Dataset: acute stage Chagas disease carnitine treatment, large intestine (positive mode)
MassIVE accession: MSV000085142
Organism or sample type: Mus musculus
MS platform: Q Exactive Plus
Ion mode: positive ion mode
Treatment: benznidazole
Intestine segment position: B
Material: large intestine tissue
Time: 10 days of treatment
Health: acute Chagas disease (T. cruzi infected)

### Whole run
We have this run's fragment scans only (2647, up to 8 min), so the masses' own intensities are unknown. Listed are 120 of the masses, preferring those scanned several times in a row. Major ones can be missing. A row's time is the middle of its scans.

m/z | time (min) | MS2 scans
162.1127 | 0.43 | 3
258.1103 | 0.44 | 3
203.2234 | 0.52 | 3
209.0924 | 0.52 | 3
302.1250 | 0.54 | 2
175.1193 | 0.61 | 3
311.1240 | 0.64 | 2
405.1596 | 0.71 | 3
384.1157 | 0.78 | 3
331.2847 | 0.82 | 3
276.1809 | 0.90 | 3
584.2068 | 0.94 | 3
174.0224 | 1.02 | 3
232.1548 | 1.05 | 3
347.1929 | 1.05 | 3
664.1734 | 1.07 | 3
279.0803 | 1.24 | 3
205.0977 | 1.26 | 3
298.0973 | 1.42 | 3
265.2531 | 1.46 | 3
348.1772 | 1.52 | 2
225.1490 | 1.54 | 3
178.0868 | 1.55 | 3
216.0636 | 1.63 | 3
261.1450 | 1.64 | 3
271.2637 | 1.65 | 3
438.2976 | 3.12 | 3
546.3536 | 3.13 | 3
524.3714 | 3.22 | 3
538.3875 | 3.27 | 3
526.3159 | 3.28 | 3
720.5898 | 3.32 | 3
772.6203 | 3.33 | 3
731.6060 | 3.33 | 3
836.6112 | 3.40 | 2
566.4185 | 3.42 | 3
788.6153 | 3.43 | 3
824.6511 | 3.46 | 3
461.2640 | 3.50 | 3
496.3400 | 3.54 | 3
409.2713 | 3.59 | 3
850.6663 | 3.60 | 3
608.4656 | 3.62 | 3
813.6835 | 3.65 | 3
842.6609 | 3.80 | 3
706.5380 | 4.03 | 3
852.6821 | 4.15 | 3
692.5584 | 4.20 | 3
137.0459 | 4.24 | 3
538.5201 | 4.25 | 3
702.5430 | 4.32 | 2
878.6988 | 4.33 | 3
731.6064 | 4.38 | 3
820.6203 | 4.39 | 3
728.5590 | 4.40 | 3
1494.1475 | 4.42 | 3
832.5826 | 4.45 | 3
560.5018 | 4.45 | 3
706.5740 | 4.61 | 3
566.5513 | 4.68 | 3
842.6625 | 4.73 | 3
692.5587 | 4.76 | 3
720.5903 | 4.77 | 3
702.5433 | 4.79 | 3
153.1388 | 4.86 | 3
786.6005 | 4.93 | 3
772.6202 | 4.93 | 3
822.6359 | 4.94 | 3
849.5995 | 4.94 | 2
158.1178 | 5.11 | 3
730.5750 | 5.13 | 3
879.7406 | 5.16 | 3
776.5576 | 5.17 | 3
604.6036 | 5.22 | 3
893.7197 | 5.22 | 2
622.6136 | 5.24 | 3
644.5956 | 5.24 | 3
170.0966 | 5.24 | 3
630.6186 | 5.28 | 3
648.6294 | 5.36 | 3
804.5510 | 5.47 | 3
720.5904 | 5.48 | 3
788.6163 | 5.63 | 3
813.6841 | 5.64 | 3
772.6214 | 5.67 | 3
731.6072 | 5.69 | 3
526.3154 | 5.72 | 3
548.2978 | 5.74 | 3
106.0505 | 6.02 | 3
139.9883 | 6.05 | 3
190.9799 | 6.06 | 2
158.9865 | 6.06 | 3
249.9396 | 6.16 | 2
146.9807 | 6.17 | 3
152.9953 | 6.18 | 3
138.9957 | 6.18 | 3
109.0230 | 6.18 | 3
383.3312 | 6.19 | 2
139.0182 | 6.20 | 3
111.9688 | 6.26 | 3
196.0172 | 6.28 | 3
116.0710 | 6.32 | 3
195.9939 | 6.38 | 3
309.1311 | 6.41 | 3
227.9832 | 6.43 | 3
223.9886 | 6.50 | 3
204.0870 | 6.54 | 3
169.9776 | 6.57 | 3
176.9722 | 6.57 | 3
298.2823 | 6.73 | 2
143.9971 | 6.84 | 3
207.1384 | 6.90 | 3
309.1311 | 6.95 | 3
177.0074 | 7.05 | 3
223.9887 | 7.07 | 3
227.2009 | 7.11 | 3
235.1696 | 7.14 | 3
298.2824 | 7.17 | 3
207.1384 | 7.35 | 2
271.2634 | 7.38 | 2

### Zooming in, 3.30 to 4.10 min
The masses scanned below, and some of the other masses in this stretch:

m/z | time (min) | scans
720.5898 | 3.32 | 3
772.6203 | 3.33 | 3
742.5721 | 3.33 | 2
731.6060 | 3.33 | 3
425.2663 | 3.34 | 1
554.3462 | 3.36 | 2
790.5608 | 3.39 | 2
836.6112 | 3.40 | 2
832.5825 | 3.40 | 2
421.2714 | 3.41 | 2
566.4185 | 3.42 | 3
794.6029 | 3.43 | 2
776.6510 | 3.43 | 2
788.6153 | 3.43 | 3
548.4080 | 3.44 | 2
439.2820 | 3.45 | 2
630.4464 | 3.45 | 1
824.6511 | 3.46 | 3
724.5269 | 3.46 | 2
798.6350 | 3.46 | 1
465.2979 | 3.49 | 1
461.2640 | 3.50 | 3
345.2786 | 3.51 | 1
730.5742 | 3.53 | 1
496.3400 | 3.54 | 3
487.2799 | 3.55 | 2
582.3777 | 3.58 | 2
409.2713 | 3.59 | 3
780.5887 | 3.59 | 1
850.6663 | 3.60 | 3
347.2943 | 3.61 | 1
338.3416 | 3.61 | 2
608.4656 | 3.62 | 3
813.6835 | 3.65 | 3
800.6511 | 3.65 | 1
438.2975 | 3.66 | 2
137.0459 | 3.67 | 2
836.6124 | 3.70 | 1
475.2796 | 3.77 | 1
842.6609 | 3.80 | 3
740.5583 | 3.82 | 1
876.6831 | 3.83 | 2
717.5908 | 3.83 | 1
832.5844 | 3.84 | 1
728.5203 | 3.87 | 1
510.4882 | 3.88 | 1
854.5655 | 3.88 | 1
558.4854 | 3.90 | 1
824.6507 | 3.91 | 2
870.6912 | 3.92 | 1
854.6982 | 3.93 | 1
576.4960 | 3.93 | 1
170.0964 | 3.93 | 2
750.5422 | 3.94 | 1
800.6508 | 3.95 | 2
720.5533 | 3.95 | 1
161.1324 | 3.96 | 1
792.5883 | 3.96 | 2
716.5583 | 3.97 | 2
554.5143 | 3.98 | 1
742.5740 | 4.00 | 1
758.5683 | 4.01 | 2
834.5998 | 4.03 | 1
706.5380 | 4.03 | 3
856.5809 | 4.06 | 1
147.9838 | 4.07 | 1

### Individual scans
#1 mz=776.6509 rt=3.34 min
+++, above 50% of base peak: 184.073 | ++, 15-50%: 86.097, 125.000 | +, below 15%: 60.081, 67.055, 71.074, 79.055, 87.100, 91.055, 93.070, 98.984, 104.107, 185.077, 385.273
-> Level 3: PC O-36:0 | C44H90NO7P | [M+H]+.
Fragment ions:
- 184.073: C5H15NO4P+
- 125.000: C2H6O4P+
- 86.097: C5H12N+
- 60.081: C3H10N+

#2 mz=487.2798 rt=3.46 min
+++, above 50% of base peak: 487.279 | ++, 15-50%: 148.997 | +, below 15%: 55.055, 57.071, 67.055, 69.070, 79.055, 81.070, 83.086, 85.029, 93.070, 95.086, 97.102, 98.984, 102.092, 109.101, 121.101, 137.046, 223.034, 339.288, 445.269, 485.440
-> Ion formula probably C23H45NaO7P+. Estimated probability 0.67.
Structure candidates for C23H45O7P [M+Na]+, most likely first:
- CCCCCCCCC=CCCCCCCCC(=O)OCC(O)COP(=O)(O)OCC, p=0.39
- CCCCCCCCC=CCCCCCCCC(=O)OCC(O)COP(=O)(OC)OC, p=0.19
- other, p=0.42
Fragment ions:
- 487.279: C23H45NaO7P+ (precursor)
- 445.269: C21H43NaO6P+ (loss of C2H2O)
- 339.288: C19H40NaO3+
- 223.034: C5H13NaO6P+
- 148.997: C2H7NaO4P+
- 121.101: C9H13+
- 109.101: C8H13+
- 97.102: C7H13+
- 95.086: C7H11+
- 93.070: C7H9+
- 85.029: C4H5O2+
- 83.086: C6H11+
- 81.070: C6H9+
- 79.055: C6H7+
- 69.070: C5H9+
- 67.055: C5H7+
- 57.071: C4H9+
- 55.055: C4H7+

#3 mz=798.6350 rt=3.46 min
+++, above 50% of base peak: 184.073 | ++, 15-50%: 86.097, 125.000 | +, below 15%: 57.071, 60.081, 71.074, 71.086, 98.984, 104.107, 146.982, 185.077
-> Appears at about the same time as scan 1, and together they fit one molecule, C44H90NO7P, as [M+H]+ there and [M+Na]+ here. Without that clue: Probably PC O-38:3, C46H88NO7P, as [M+H]+. This scan alone may not settle the call. Estimated probability 0.83.
Fragment ions:
- 184.073: C5H15NO4P+
- 125.000: C2H6O4P+
- 86.097: C5H12N+
- 60.081: C3H10N+
- 57.071: C4H9+

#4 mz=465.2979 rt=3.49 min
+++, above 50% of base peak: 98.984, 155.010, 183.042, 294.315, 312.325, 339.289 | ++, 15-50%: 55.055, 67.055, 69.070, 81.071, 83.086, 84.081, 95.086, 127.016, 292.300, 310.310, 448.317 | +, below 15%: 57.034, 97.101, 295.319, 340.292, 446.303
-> Small ions: 97.101 C7H13+, 95.086 C7H11+, 84.081 C5H10N+, 83.086 C6H11+, 81.071 C6H9+, 69.070 C5H9+, 67.055 C5H7+, 57.034 C3H5O+, 55.055 C4H7+. Possible markers: 84.081 (lysine or pipecolate immonium). No formula scored well. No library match.

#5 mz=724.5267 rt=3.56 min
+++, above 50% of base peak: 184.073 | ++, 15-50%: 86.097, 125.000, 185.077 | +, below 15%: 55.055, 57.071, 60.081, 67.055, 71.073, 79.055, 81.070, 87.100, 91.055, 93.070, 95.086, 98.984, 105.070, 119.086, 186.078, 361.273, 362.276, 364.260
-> Ion formula probably C41H75NO7P+.
Fragment ions:
- 364.260: C18H39NO4P+
- 361.273: C23H37O3+
- 184.073: C5H15NO4P+
- 125.000: C2H6O4P+
- 105.070: C8H9+
- 95.086: C7H11+
- 93.070: C7H9+
- 91.055: C7H7+
- 86.097: C5H12N+
- 81.070: C6H9+
- 79.055: C6H7+
- 67.055: C5H7+
- 60.081: C3H10N+

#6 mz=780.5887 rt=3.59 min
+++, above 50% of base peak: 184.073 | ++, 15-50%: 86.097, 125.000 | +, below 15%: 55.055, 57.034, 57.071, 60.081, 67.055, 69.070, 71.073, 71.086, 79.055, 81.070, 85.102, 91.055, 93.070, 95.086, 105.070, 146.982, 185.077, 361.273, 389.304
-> Ion C45H83NO7P+, likely [M+H]+ of C45H82NO7P; structure open. Estimated probability 0.78. Likely class: Glycerophospholipids.
Fragment ions:
- 389.304: C25H41O3+
- 361.273: C23H37O3+
- 184.073: C5H15NO4P+
- 125.000: C2H6O4P+
- 105.070: C8H9+
- 95.086: C7H11+
- 93.070: C7H9+
- 91.055: C7H7+
- 86.097: C5H12N+
- 85.102: C6H13+
- 81.070: C6H9+
- 79.055: C6H7+
- 71.086: C5H11+
- 69.070: C5H9+
- 67.055: C5H7+
- 60.081: C3H10N+
- 57.071: C4H9+
- 57.034: C3H5O+
- 55.055: C4H7+

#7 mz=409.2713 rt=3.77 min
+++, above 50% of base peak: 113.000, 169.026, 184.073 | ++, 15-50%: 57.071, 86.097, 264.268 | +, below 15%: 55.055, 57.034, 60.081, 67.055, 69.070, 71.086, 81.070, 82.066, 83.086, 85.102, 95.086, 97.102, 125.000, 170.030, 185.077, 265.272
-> Small ions: 97.102 C7H13+, 95.086 C7H11+, 86.097 C5H12N+, 85.102 C6H13+, 83.086 C6H11+, 82.066 C5H8N+, 81.070 C6H9+, 71.086 C5H11+, 69.070 C5H9+, 57.071 C4H9+, 57.034 C3H5O+, 55.055 C4H7+. No formula scored well. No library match.

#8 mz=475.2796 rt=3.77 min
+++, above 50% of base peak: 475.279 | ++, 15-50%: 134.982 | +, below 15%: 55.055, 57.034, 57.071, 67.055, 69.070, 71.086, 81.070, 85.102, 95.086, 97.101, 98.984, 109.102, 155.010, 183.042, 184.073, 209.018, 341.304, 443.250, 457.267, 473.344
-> Likely CCCCCCCCCCCCCCCCCC(=O)OCC(O)COP(=O)(O)OC or a close isomer (C22H45O7P, [M+Na]+). Estimated probability 0.75. Likely class: Glycerophospholipids.
Fragment ions:
- 475.279: C22H45NaO7P+ (precursor)
- 341.304: C21H41O3+
- 209.018: C4H11NaO6P+
- 134.982: CH5NaO4P+
- 109.102: C8H13+
- 97.101: C7H13+
- 95.086: C7H11+
- 85.102: C6H13+
- 81.070: C6H9+
- 71.086: C5H11+
- 69.070: C5H9+
- 67.055: C5H7+
- 57.071: C4H9+
- 57.034: C3H5O+
- 55.055: C4H7+

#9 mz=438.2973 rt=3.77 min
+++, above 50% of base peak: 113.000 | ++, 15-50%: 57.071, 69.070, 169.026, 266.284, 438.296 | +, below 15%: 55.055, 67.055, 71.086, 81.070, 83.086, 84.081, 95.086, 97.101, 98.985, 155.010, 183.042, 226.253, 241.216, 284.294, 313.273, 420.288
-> Composition C21H45NO6P+; not identified further. This scan alone may not settle the call. Estimated probability 0.93.
Fragment ions:
- 438.296: C21H45NO6P+ (precursor)
- 420.288: C21H43NO5P+ (loss of H2O)
- 313.273: C19H37O3+
- 284.294: C18H38NO+
- 266.284: C18H36N+
- 241.216: C15H29O2+
- 226.253: C15H32N+
- 183.042: C5H12O5P+
- 169.026: C4H10O5P+
- 155.010: C3H8O5P+
- 113.000: CH6O4P+
- 98.985: H4O4P+
- 97.101: C7H13+
- 95.086: C7H11+
- 84.081: C5H10N+
- 83.086: C6H11+
- 81.070: C6H9+
- 71.086: C5H11+
- 69.070: C5H9+
- 67.055: C5H7+
- 57.071: C4H9+
- 55.055: C4H7+

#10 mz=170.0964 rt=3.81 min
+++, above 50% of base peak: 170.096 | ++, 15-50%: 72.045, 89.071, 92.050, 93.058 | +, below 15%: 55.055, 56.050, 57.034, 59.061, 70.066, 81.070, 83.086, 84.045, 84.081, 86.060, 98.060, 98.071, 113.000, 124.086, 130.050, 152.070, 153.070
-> Composition C12H12N+; not identified further.

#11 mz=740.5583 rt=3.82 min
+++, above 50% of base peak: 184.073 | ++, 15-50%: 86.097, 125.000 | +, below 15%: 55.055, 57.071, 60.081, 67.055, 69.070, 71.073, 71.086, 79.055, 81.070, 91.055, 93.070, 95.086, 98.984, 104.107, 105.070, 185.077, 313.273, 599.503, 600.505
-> Probably PC O-34:4, C42H78NO7P, as [M+H]+. Estimated probability 0.86.
Fragment ions:
- 599.503: C39H67O4+
- 313.273: C19H37O3+
- 184.073: C5H15NO4P+
- 125.000: C2H6O4P+
- 98.984: H4O4P+
- 95.086: C7H11+
- 91.055: C7H7+
- 86.097: C5H12N+
- 81.070: C6H9+
- 67.055: C5H7+
- 60.081: C3H10N+
- 57.071: C4H9+

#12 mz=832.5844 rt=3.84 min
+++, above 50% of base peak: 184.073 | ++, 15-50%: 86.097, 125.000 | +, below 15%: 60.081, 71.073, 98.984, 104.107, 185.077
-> Lipid: PC 40:7 (C48H82NO8P, [M+H]+). Only the total of carbons and double bonds is known.
Fragment ions:
- 184.073: C5H15NO4P+
- 125.000: C2H6O4P+
- 86.097: C5H12N+
- 60.081: C3H10N+

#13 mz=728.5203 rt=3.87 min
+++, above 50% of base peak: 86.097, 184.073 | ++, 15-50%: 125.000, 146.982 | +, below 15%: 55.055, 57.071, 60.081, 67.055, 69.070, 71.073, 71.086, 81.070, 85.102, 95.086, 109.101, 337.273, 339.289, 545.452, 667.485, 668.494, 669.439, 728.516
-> Ion formula probably C38H76NNaO8P+. Estimated probability 0.87. Likely class: Glycerophospholipids.
Fragment ions:
- 728.516: C38H76NNaO8P+ (precursor)
- 146.982: C2H5NaO4P+
- 95.086: C7H11+
- 86.097: C5H12N+
- 85.102: C6H13+
- 81.070: C6H9+
- 71.086: C5H11+
- 69.070: C5H9+
- 67.055: C5H7+
- 60.081: C3H10N+
- 57.071: C4H9+

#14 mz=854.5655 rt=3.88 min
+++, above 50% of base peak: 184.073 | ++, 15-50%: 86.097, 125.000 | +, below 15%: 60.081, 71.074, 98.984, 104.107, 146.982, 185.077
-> Comes out with scan 12, and together they fit one molecule, C48H82NO8P, as [M+H]+ there and [M+Na]+ here. That would make the ion C48H82NNaO8P+.
Fragment ions:
- 86.097: C5H12N+
- 60.081: C3H10N+

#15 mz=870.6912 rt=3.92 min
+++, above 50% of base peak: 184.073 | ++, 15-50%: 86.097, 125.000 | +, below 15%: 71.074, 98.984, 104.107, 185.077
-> Level 3: PC 42:2 | C50H96NO8P | [M+H]+.
Fragment ions:
- 184.073: C5H15NO4P+
- 125.000: C2H6O4P+
- 86.097: C5H12N+

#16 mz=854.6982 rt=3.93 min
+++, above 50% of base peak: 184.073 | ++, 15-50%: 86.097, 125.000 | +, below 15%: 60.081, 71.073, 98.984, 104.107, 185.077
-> Level 3: PC O-42:3 | C50H96NO7P | [M+H]+. Only the total of carbons and double bonds is known.
Fragment ions:
- 184.073: C5H15NO4P+
- 125.000: C2H6O4P+
- 86.097: C5H12N+
- 60.081: C3H10N+

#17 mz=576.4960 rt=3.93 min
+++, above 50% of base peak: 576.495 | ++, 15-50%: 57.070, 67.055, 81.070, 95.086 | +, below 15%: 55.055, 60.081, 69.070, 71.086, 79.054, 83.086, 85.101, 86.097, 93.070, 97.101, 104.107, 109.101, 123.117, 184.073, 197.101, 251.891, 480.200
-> Ion formula probably C34H67NNaO4+. Estimated probability 0.60.
Fragment ions:
- 576.495: C34H67NNaO4+ (precursor)
- 123.117: C9H15+
- 109.101: C8H13+
- 104.107: C5H14NO+
- 97.101: C7H13+
- 95.086: C7H11+
- 93.070: C7H9+
- 86.097: C5H12N+
- 85.101: C6H13+
- 83.086: C6H11+
- 81.070: C6H9+
- 79.054: C6H7+
- 71.086: C5H11+
- 69.070: C5H9+
- 67.055: C5H7+
- 60.081: C3H10N+
- 57.070: C4H9+
- 55.055: C4H7+

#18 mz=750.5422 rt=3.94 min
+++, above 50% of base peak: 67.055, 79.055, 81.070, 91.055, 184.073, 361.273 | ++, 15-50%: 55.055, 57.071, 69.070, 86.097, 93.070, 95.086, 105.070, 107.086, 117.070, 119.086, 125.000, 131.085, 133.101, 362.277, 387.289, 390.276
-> Composition C43H77NO7P+; not identified further. Estimated probability 1.00. Likely class: Glycerophospholipids.
Fragment ions:
- 390.276: C20H41NO4P+
- 387.289: C25H39O3+
- 361.273: C23H37O3+
- 184.073: C5H15NO4P+
- 133.101: C10H13+
- 131.085: C10H11+
- 125.000: C2H6O4P+
- 119.086: C9H11+
- 117.070: C9H9+
- 107.086: C8H11+
- 105.070: C8H9+
- 95.086: C7H11+
- 93.070: C7H9+
- 91.055: C7H7+
- 86.097: C5H12N+
- 81.070: C6H9+
- 79.055: C6H7+
- 69.070: C5H9+
- 67.055: C5H7+
- 57.071: C4H9+
- 55.055: C4H7+

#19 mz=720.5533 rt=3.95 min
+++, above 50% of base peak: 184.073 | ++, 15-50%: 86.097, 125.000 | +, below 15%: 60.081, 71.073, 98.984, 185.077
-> Fragments are those of a phosphatidylcholine. Mass fits PC 31:0, C39H78NO8P, as [M+H]+.
Fragment ions:
- 184.073: C5H15NO4P+
- 125.000: C2H6O4P+
- 86.097: C5H12N+
- 60.081: C3H10N+

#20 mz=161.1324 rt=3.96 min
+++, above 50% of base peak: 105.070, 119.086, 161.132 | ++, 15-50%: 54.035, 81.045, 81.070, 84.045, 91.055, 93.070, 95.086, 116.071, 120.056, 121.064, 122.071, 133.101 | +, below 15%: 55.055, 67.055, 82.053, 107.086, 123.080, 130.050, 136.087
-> Composition C12H17+; not identified further. Estimated probability 0.98.
Fragment ions:
- 161.132: C12H17+ (precursor)
- 133.101: C10H13+ (loss of C2H4)
- 119.086: C9H11+ (loss of C3H6)
- 107.086: C8H11+ (loss of C4H6)
- 105.070: C8H9+ (loss of C4H8)
- 95.086: C7H11+ (loss of C5H6)
- 93.070: C7H9+ (loss of C5H8)
- 91.055: C7H7+ (loss of C5H10)
- 81.070: C6H9+ (loss of C6H8)
- 67.055: C5H7+ (loss of C7H10)
- 55.055: C4H7+

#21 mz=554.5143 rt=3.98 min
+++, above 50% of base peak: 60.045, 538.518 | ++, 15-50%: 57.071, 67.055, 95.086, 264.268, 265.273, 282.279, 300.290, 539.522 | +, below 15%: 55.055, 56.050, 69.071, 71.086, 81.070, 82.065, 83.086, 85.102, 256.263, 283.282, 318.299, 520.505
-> Ion C34H68NO4+, likely [M+H]+ of C34H67NO4; structure open. Estimated probability 0.88.
Fragment ions:
- 318.299: C18H40NO3+
- 300.290: C18H38NO2+
- 282.279: C18H36NO+
- 264.268: C18H34N+
- 256.263: C16H34NO+
- 95.086: C7H11+
- 85.102: C6H13+
- 83.086: C6H11+
- 82.065: C5H8N+
- 81.070: C6H9+
- 71.086: C5H11+
- 69.071: C5H9+
- 67.055: C5H7+
- 60.045: C2H6NO+
- 57.071: C4H9+
- 56.050: C3H6N+
- 55.055: C4H7+

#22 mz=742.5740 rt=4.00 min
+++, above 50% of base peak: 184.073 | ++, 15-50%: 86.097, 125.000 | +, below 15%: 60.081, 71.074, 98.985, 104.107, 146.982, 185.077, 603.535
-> Probably PC O-34:3, C42H80NO7P, as [M+H]+. Estimated probability 0.88.
Fragment ions:
- 184.073: C5H15NO4P+
- 125.000: C2H6O4P+
- 86.097: C5H12N+
- 60.081: C3H10N+

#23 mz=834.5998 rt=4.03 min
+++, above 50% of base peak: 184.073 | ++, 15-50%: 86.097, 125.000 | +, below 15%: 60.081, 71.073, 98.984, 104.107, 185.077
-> Lipid: PC 40:6 (C48H84NO8P, [M+H]+).
Fragment ions:
- 184.073: C5H15NO4P+
- 125.000: C2H6O4P+
- 86.097: C5H12N+
- 60.081: C3H10N+

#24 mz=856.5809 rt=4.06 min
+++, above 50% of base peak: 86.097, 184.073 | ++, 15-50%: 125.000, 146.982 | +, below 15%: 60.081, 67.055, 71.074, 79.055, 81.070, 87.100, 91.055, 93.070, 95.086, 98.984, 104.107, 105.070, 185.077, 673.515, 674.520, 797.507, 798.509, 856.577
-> Elutes with scan 23, and together they fit one molecule, C48H84NO8P, as [M+H]+ there and [M+Na]+ here. The ion is then C48H84NNaO8P+.
Fragment ions:
- 856.577: C48H84NNaO8P+ (precursor)
- 797.507: C45H75NaO8P+ (loss of C3H9N)
- 146.982: C2H5NaO4P+
- 91.055: C7H7+
- 86.097: C5H12N+
- 67.055: C5H7+
- 60.081: C3H10N+

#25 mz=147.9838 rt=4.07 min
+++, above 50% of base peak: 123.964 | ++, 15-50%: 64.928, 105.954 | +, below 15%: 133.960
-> Likely inorganic or metal-containing ion. Estimated probability 0.80.

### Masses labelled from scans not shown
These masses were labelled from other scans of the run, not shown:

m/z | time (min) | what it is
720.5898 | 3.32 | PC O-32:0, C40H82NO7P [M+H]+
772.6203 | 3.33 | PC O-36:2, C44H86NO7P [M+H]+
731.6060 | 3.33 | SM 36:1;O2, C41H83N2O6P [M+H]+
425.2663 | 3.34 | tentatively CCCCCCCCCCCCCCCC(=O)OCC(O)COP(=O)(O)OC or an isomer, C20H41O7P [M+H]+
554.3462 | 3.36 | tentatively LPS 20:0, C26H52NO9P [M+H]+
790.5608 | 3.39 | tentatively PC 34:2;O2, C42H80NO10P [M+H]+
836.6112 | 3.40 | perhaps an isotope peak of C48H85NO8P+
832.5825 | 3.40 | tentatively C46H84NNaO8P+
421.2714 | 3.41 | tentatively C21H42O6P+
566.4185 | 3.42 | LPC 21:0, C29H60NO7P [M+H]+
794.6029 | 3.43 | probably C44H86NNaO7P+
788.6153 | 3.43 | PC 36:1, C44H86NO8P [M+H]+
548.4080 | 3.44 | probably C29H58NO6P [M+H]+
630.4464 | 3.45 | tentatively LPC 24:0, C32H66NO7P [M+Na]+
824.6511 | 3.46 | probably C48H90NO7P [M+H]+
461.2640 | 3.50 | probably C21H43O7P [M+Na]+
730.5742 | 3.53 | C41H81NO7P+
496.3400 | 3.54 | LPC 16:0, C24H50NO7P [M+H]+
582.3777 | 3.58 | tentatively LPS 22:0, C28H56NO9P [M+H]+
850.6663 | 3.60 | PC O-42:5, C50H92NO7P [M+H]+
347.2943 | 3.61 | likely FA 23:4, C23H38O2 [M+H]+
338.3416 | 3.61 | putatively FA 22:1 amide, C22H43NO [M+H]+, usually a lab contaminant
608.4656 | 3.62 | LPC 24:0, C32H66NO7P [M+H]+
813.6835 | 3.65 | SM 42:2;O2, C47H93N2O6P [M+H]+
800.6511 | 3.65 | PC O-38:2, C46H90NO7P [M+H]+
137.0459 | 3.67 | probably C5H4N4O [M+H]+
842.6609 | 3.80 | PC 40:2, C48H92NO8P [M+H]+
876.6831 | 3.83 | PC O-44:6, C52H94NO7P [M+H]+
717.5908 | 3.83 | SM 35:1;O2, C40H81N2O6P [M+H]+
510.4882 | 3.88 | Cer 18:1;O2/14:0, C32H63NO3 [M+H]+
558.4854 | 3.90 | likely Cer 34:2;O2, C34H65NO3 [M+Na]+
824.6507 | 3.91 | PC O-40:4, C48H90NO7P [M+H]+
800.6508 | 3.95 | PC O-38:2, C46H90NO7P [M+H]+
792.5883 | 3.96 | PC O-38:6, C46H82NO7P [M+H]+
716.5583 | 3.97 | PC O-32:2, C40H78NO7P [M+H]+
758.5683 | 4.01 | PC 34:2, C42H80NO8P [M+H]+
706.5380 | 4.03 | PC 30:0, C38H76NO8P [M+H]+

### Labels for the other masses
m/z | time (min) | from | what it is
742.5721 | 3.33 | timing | probably [M+Na]+ of the molecule that gives 720.5898 (PC O-32:0)
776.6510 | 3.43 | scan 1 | PC O-36:0, C44H90NO7P [M+H]+
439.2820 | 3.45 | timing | probably [M+H]+ of the molecule that gives 461.2640 (C21H43O7P)
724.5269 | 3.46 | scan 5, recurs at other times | tentatively C41H75NO7P+ (perhaps background, or a peak's tail)
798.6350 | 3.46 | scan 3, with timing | likely PC O-38:3, C46H88NO7P [M+H]+, though it may just be [M+Na]+ of the molecule that gives 776.6510 (PC O-36:0)
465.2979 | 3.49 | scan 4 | unknown
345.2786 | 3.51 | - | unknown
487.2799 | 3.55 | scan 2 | tentatively C23H45NaO7P+
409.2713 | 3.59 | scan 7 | unknown
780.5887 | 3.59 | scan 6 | probably C45H82NO7P [M+H]+
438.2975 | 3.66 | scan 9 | probably C21H45NO6P+
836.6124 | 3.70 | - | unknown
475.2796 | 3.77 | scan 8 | likely CCCCCCCCCCCCCCCCCC(=O)OCC(O)COP(=O)(O)OC or an isomer, C22H45O7P [M+Na]+
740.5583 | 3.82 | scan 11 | likely PC O-34:4, C42H78NO7P [M+H]+
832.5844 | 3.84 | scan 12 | PC 40:7, C48H82NO8P [M+H]+
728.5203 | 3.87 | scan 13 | tentatively C38H76NNaO8P+
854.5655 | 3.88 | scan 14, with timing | probably [M+Na]+ of the molecule that gives 832.5844 (PC 40:7)
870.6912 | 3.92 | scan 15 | PC 42:2, C50H96NO8P [M+H]+
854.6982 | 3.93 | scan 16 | PC O-42:3, C50H96NO7P [M+H]+
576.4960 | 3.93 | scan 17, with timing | probably [M+Na]+ of the molecule that gives 554.5143 (C34H67NO4)
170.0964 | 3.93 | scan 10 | probably C12H12N+
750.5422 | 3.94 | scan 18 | C43H77NO7P+
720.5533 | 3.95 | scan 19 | PC 31:0, C39H78NO8P [M+H]+
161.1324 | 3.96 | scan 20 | C12H17+
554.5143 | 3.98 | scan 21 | probably C34H67NO4 [M+H]+
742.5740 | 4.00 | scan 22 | likely PC O-34:3, C42H80NO7P [M+H]+
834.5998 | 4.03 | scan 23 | PC 40:6, C48H84NO8P [M+H]+
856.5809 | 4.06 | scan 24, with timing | probably [M+Na]+ of the molecule that gives 834.5998 (PC 40:6)
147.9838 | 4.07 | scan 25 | probably an inorganic or metal-containing ion

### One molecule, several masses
- At 3.32 min, 2 masses probably come from one molecule, PC O-32:0 (C40H82NO7P): 720.5898 [M+H]+ and 742.5721 [M+Na]+.
- At 3.50 min, 2 masses probably come from one molecule, C21H43O7P: 461.2640 [M+Na]+ and 439.2820 [M+H]+.
- At 3.84 min, 2 masses probably come from one molecule, PC 40:7 (C48H82NO8P): 832.5844 [M+H]+ and 854.5655 [M+Na]+.
- At 3.98 min, 2 masses probably come from one molecule, C34H67NO4: 554.5143 [M+H]+ and 576.4960 [M+Na]+.
- At 4.03 min, 2 masses probably come from one molecule, PC 40:6 (C48H84NO8P): 834.5998 [M+H]+ and 856.5809 [M+Na]+.